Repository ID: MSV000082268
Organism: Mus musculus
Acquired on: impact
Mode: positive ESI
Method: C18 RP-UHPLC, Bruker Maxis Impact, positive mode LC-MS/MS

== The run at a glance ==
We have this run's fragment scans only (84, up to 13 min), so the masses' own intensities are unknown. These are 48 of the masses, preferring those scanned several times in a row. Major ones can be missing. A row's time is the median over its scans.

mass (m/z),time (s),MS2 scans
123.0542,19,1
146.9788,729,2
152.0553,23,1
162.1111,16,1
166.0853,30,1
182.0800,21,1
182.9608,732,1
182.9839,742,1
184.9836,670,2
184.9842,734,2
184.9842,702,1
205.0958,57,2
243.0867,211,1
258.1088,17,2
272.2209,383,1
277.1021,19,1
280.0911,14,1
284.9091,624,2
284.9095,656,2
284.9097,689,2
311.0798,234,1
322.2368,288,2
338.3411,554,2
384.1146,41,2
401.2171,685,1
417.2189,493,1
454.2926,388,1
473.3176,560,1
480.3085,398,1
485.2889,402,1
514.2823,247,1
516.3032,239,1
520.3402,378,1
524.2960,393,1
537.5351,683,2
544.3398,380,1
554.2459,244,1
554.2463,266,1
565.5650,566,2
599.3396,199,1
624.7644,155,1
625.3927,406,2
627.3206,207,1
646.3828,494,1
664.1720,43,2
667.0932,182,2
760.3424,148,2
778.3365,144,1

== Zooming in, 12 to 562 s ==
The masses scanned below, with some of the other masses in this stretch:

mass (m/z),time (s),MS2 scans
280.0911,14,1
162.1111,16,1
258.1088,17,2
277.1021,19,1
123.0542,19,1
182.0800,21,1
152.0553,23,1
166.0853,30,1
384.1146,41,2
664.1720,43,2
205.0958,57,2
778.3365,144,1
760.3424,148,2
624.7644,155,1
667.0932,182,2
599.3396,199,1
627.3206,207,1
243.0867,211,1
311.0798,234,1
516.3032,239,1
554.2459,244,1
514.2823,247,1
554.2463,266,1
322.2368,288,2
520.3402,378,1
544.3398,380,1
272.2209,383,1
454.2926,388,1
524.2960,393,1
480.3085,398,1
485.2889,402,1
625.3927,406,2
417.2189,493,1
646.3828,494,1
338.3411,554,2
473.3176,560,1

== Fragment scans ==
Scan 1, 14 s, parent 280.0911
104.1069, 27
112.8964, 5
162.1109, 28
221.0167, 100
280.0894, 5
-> [M+Na]+ of C8H20NO6P: Glycero-3-phosphocholine, C[N+](C)(C)CCOP(=O)([O-])OCC(O)CO. Class: Glycerophospholipids.
Candidates for C8H20NO6P [M+Na]+, with the chance of each:
  Glycero-3-phosphocholine, C[N+](C)(C)CCOP(=O)([O-])OCC(O)CO (0.94)
  none of these (0.06)
Peak assignments:
  280.0894 precursor
  221.0167 C5H11NaO6P+ (*CCOP(=O)([O-])OCC(O)CO)
  162.1109 C7H16NO3+
  104.1069 C5H14NO+ choline

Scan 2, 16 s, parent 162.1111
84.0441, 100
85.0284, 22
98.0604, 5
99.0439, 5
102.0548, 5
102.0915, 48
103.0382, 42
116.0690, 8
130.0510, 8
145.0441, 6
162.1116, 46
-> Composition C7H16NO3+; not identified further.
Peak assignments:
  162.1116 precursor
  116.0690 C5H10NO2+ (C2H6O lost)
  103.0382 C4H7O3+ (C3H9N lost)
  102.0915 C5H12NO+ (C2H4O2 lost)
  102.0548 C4H8NO2+ (C3H8O lost)
  99.0439 C5H7O2+
  98.0604 C5H8NO+
  85.0284 C4H5O2+
  84.0441 C4H6NO+

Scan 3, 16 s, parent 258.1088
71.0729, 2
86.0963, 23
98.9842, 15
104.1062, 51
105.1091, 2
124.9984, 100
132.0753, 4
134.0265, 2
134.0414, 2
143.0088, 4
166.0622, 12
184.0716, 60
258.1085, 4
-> Comes out with scan 1, and the two masses fit one molecule, C8H20NO6P, as [M+Na]+ there and [M+H]+ here. Glycero-3-phosphocholine, C8H20NO6P, [M+H]+, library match (level 2). SMILES C[N+](C)(C)CCOP(=O)([O-])OCC(O)CO A positional isomer or stereoisomer could give the same spectrum. (Lipids and lipid-like molecules > Glycerophospholipids).
Peak assignments:
  258.1085 precursor
  184.0716 C5H15NO4P+ phosphocholine head group
  166.0622 C5H13NO3P+ (*P(=O)([O-])OCC[N+](C)(C)C)
  124.9984 C2H6O4P+
  104.1062 C5H14NO+ choline
  98.9842 H4O4P+
  86.0963 C5H12N+

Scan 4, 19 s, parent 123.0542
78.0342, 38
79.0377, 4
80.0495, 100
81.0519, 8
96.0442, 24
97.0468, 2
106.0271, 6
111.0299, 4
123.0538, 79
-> [M+H]+ of C6H6N2O: Nicotinamide, NC(=O)c1cccnc1. Class: Pyridines and derivatives.
Candidates for C6H6N2O [M+H]+, with the chance of each:
  Nicotinamide, NC(=O)c1cccnc1 (0.95)
  none of these (0.05)
Peak assignments:
  123.0538 precursor
  106.0271 C6H4NO+ (NH3 lost)
  96.0442 C5H6NO+ (HCN lost)
  80.0495 C5H6N+ (HNCO lost)
  78.0342 C5H4N+ (CH3NO lost)

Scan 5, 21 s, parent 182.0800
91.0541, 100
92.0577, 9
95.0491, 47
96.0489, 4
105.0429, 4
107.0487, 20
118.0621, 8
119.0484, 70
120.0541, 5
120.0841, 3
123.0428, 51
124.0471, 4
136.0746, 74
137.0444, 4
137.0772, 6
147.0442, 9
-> Level 2: Tyrosine | C9H11NO3 | [M+H]+ | NC(Cc1ccc(O)cc1)C(=O)O Isomers are not excluded. Compound class: Organic acids and derivatives > Carboxylic acids and derivatives.
Peak assignments:
  147.0442 C9H7O2+ (H2O + NH3 lost)
  136.0746 C8H10NO+ tyrosine immonium
  123.0428 C7H7O2+ (C2H5NO lost)
  119.0484 C8H7O+ (CH5NO2 lost)
  95.0491 C6H7O+ (*c1ccc(O)cc1)
  91.0541 C7H7+ benzyl/tropylium

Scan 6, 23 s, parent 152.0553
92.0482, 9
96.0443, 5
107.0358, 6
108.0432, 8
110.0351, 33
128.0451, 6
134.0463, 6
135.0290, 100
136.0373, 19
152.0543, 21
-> Composition C5H6N5O+; not identified further. Class: Imidazopyrimidines.
Peak assignments:
  152.0543 precursor
  135.0290 C5H3N4O+ (NH3 lost)
  134.0463 C5H4N5+ (H2O lost)
  110.0351 C4H4N3O+ (CH2N2 lost)
  107.0358 C4H3N4+ (CH3NO lost)

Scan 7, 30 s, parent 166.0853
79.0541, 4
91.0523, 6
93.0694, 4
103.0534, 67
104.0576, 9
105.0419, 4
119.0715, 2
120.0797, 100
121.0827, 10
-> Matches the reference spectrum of Phenylalanine. Formula C9H11NO2, ion [M+H]+, structure OC(=O)C(N)Cc1ccccc1. (Carboxylic acids and derivatives).
Peak assignments:
  120.0797 C8H10N+ phenylalanine immonium
  103.0534 C8H7+ (CH5NO2 lost)
  93.0694 C7H9+ (*Cc1ccccc1)
  91.0523 C7H7+ benzyl/tropylium
  79.0541 C6H7+ (*c1ccccc1)

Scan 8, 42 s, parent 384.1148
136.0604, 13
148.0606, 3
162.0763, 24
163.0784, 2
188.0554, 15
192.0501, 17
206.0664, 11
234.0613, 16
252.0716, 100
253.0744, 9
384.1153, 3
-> Neutral formula C14H17N5O8 ([M+H]+); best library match S-N6-succinyladenosine, SMILES O=C(O)CC(Nc1ncnc2c1ncn2C1OC(CO)C(O)C1O)C(=O)O. Isomers are not excluded. Compound class: Purine nucleosides.
Peak assignments:
  384.1153 precursor
  252.0716 C9H10N5O4+ (*n1cnc2c(NC(CC(=O)O)C(=O)O)ncnc21)

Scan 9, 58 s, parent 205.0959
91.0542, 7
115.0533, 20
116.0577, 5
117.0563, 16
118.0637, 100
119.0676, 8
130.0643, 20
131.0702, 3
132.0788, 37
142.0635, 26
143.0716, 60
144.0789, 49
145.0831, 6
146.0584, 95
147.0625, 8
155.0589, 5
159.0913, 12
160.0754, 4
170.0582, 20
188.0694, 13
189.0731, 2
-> Putatively Tryptophan (C11H12N2O2, [M+H]+): NC(Cc1c[nH]c2ccccc12)C(=O)O. (Indoles and derivatives).
Peak assignments:
  188.0694 C11H10NO2+ (NH3 lost)
  170.0582 C11H8NO+ (H2O + NH3 lost)
  159.0913 C10H11N2+ tryptophan immonium
  146.0584 C9H8NO+ (C2H5NO lost)
  144.0789 C10H10N+ (CH3NO2 lost)
  142.0635 C10H8N+ (CH5NO2 lost)
  132.0788 C9H10N+ (*Cc1c[nH]c2ccccc12)
  130.0643 C9H8N+ indolylmethyl (quinolinium)
  118.0637 C8H8N+ (*c1c[nH]c2ccccc12)
  115.0533 C9H7+ (C2H6N2O2 lost)
  91.0542 C7H7+

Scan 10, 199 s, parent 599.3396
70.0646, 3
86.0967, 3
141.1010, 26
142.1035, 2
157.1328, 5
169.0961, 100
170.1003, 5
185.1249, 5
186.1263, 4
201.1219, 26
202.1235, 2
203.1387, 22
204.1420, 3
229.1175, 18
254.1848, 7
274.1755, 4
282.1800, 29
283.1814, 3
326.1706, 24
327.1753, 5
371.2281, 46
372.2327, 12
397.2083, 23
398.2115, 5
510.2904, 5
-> Ion C27H47N6O9+, likely [M+H]+ of C27H46N6O9; structure open. Class: Polypeptides.
Peak assignments:
  510.2904 C24H40N5O7+ (C3H7NO2 lost)
  397.2083 C18H29N4O6+
  282.1800 C14H24N3O3+
  254.1848 C13H24N3O2+
  203.1387 C9H19N2O3+
  201.1219 C9H17N2O3+
  169.0961 C8H13N2O2+
  157.1328 C8H17N2O+
  141.1010 C7H13N2O+

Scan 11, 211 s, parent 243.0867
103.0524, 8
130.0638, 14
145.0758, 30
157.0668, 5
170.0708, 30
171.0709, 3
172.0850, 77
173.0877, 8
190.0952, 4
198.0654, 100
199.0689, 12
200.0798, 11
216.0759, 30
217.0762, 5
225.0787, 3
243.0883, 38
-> lumichrome, C12H10N4O2, [M+H]+, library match (level 2). SMILES Cc1cc2nc3[nH]c(=O)[nH]c(=O)c3nc2cc1C. Belongs to Pteridines and derivatives.
Peak assignments:
  243.0883 precursor
  216.0759 C11H10N3O2+ (HCN lost)
  200.0798 C11H10N3O+ (HNCO lost)
  198.0654 C11H8N3O+ (CH3NO lost)
  172.0850 C10H10N3+ (C2HNO2 lost)
  170.0708 C10H8N3+ (C2H3NO2 lost)
  145.0758 C9H9N2+ (C3H2N2O2 lost)
  130.0638 C9H8N+
  103.0524 C8H7+

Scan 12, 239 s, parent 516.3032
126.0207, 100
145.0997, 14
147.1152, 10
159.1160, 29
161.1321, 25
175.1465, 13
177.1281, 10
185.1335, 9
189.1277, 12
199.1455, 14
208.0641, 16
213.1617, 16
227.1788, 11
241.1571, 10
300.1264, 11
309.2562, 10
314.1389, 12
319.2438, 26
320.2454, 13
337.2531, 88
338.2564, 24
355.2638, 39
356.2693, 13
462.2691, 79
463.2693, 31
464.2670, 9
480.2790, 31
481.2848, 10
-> [M+H]+ of taurohyocholic acid (C26H45NO7S); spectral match. CC(CCC(=O)NCCS(=O)(=O)O)C1CCC2C3C(O)C(O)C4CC(O)CCC4(C)C3CCC12C. Class: Lipids and lipid-like molecules / Steroids and steroid derivatives.
Peak assignments:
  480.2790 C26H42NO5S+ (2 H2O lost)
  464.2670 C22H42NO7S+ (C4H4 lost)
  463.2693 C23H43O7S+ (C3H3N lost)
  462.2691 C26H40NO4S+ (3 H2O lost)
  314.1389 C15H24NO4S+
  300.1264 C14H22NO4S+
  241.1571 C17H21O+
  213.1617 C16H21+
  208.0641 C7H14NO4S+ (*C(C)CCC(=O)NCCS(=O)(=O)O)
  199.1455 C15H19+
  175.1465 C13H19+
  161.1321 C12H17+
  159.1160 C12H15+
  147.1152 C11H15+
  145.0997 C11H13+
  126.0207 C2H8NO3S+

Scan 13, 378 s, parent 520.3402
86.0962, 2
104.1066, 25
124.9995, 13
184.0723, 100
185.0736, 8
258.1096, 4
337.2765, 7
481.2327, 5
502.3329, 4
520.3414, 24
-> Lipid: LPC 18:2 (C26H50NO7P, [M+H]+).
Peak assignments:
  520.3414 precursor
  184.0723 C5H15NO4P+
  124.9995 C2H6O4P+
  104.1066 C5H14NO+

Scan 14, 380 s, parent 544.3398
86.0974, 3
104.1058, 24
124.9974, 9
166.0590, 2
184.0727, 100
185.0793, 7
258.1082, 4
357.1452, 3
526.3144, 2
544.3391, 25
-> Lipid: LPC 20:4 (C28H50NO7P, [M+H]+).
Peak assignments:
  544.3391 precursor
  185.0793 C9H13O4+
  124.9974 C2H6O4P+
  104.1058 C5H14NO+

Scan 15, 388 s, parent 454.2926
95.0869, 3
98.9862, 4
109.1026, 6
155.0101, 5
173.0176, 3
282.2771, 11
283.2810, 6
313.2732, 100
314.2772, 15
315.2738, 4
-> Lipid: LPE 16:0 (C21H44NO7P, [M+H]+).
Peak assignments:
  313.2732 C19H37O3+
  282.2771 C18H36NO+

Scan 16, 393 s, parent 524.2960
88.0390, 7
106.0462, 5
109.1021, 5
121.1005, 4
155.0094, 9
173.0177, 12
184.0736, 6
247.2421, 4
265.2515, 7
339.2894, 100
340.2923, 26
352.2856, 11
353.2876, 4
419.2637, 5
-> [M+H]+ of C24H46NO9P. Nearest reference: LPS 18:1; the fit is partial. Compound class: lysophosphatidylserine.
Peak assignments:
  352.2856 C21H38NO3+
  339.2894 C21H39O3+
  265.2515 C18H33O+
  155.0094 C3H8O5P+
  121.1005 C9H13+
  109.1021 C8H13+
  88.0390 C3H6NO2+

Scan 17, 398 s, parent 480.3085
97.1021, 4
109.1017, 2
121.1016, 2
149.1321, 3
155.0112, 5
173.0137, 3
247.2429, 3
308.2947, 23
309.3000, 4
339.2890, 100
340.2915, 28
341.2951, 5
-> Level 3: LPE 18:1 | C23H46NO7P | [M+H]+. The chain is known only by its carbons and double bonds.
Peak assignments:
  339.2890 C21H39O3+
  308.2947 C20H38NO+

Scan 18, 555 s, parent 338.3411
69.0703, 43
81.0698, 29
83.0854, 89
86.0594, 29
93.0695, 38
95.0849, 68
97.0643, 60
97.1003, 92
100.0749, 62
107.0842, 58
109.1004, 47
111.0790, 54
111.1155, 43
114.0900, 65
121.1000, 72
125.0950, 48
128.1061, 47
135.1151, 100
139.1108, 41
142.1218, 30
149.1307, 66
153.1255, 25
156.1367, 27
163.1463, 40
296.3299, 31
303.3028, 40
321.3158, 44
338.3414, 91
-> FA 22:1 amide, C22H43NO, [M+H]+ (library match). The chain is known only by its carbons and double bonds. Compound class: fatty acid amide.
Peak assignments:
  338.3414 precursor
  321.3158 C22H41O+ (NH3 lost)
  303.3028 C22H39+ (H2O + NH3 lost)
  163.1463 C12H19+
  156.1367 C9H18NO+
  153.1255 C10H17O+
  149.1307 C11H17+
  142.1218 C8H16NO+
  139.1108 C9H15O+
  135.1151 C10H15+
  128.1061 C7H14NO+
  125.0950 C8H13O+
  121.1000 C9H13+
  114.0900 C6H12NO+
  111.1155 C8H15+
  111.0790 C7H11O+
  109.1004 C8H13+
  107.0842 C8H11+
  100.0749 C5H10NO+
  97.1003 C7H13+
  97.0643 C6H9O+
  95.0849 C7H11+
  93.0695 C7H9+
  86.0594 C4H8NO+
  83.0854 C6H11+
  81.0698 C6H9+
  69.0703 C5H9+

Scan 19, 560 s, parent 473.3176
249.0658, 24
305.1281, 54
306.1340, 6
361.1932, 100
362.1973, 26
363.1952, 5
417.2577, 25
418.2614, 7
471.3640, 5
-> Ion C29H46O3P+, likely [M+H]+ of C29H45O3P; structure open. Class: Benzene and substituted derivatives.
Candidates for C29H45O3P [M+H]+, with the chance of each:
  CC(C)(C)c1ccc(OP(C)(=O)Oc2ccc(C(C)(C)C)cc2C(C)(C)C)c(C(C)(C)C)c1 (0.25)
  bis(2,4-ditert-butylphenyl) methyl phosphite, COP(Oc1ccc(C(C)(C)C)cc1C(C)(C)C)Oc1ccc(C(C)(C)C)cc1C(C)(C)C (0.14)
  Cc1cc(C(C)(C)C)c(OP(O)Oc2ccc(C(C)(C)C)cc2C(C)(C)C)c(C(C)(C)C)c1 (0.11)
  none of these (0.50)
Peak assignments:
  417.2577 C25H38O3P+ (C4H8 lost)
  361.1932 C21H30O3P+
  305.1281 C17H22O3P+

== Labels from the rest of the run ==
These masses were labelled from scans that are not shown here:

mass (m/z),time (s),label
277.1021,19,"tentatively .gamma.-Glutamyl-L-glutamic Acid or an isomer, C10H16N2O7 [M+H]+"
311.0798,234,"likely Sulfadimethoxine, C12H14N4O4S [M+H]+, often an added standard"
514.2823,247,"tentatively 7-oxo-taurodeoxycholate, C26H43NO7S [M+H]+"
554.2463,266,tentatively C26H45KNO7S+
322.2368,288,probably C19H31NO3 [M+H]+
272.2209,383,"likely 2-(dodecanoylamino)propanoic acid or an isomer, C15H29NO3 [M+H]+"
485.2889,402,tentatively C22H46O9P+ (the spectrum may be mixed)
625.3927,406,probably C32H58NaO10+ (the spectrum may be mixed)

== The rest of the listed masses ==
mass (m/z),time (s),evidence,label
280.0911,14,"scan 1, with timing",probably [M+Na]+ of the molecule that gives 258.1088 (putatively Glycero-3-phosphocholine)
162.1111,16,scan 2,C7H16NO3+
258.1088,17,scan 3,"putatively Glycero-3-phosphocholine, C8H20NO6P [M+H]+"
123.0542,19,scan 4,"Nicotinamide, C6H6N2O [M+H]+"
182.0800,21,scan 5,"putatively Tyrosine, C9H11NO3 [M+H]+"
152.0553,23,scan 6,C5H6N5O+
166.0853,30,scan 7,"putatively Phenylalanine, C9H11NO2 [M+H]+"
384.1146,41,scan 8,"putatively S-N6-succinyladenosine, C14H17N5O8 [M+H]+"
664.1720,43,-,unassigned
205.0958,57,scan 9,"putatively Tryptophan, C11H12N2O2 [M+H]+"
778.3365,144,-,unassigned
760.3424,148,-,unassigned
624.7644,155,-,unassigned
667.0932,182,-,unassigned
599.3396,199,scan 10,probably C27H46N6O9 [M+H]+
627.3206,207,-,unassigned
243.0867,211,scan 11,"putatively lumichrome, C12H10N4O2 [M+H]+"
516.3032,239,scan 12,"putatively taurohyocholic acid, C26H45NO7S [M+H]+"
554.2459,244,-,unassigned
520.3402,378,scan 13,"LPC 18:2, C26H50NO7P [M+H]+"
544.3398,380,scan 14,"LPC 20:4, C28H50NO7P [M+H]+"
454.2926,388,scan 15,"LPE 16:0, C21H44NO7P [M+H]+"
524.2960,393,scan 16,"tentatively LPS 18:1 or an isomer, C24H46NO9P [M+H]+"
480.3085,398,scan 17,"LPE 18:1, C23H46NO7P [M+H]+"
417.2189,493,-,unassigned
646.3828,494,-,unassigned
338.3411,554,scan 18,"putatively FA 22:1 amide, C22H43NO [M+H]+, usually a lab contaminant"
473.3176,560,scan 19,probably C29H45O3P [M+H]+

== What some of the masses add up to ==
- At 17 s, 2 masses probably come from one molecule, putatively Glycero-3-phosphocholine (C8H20NO6P): 258.1088 [M+H]+ and 280.0911 [M+Na]+.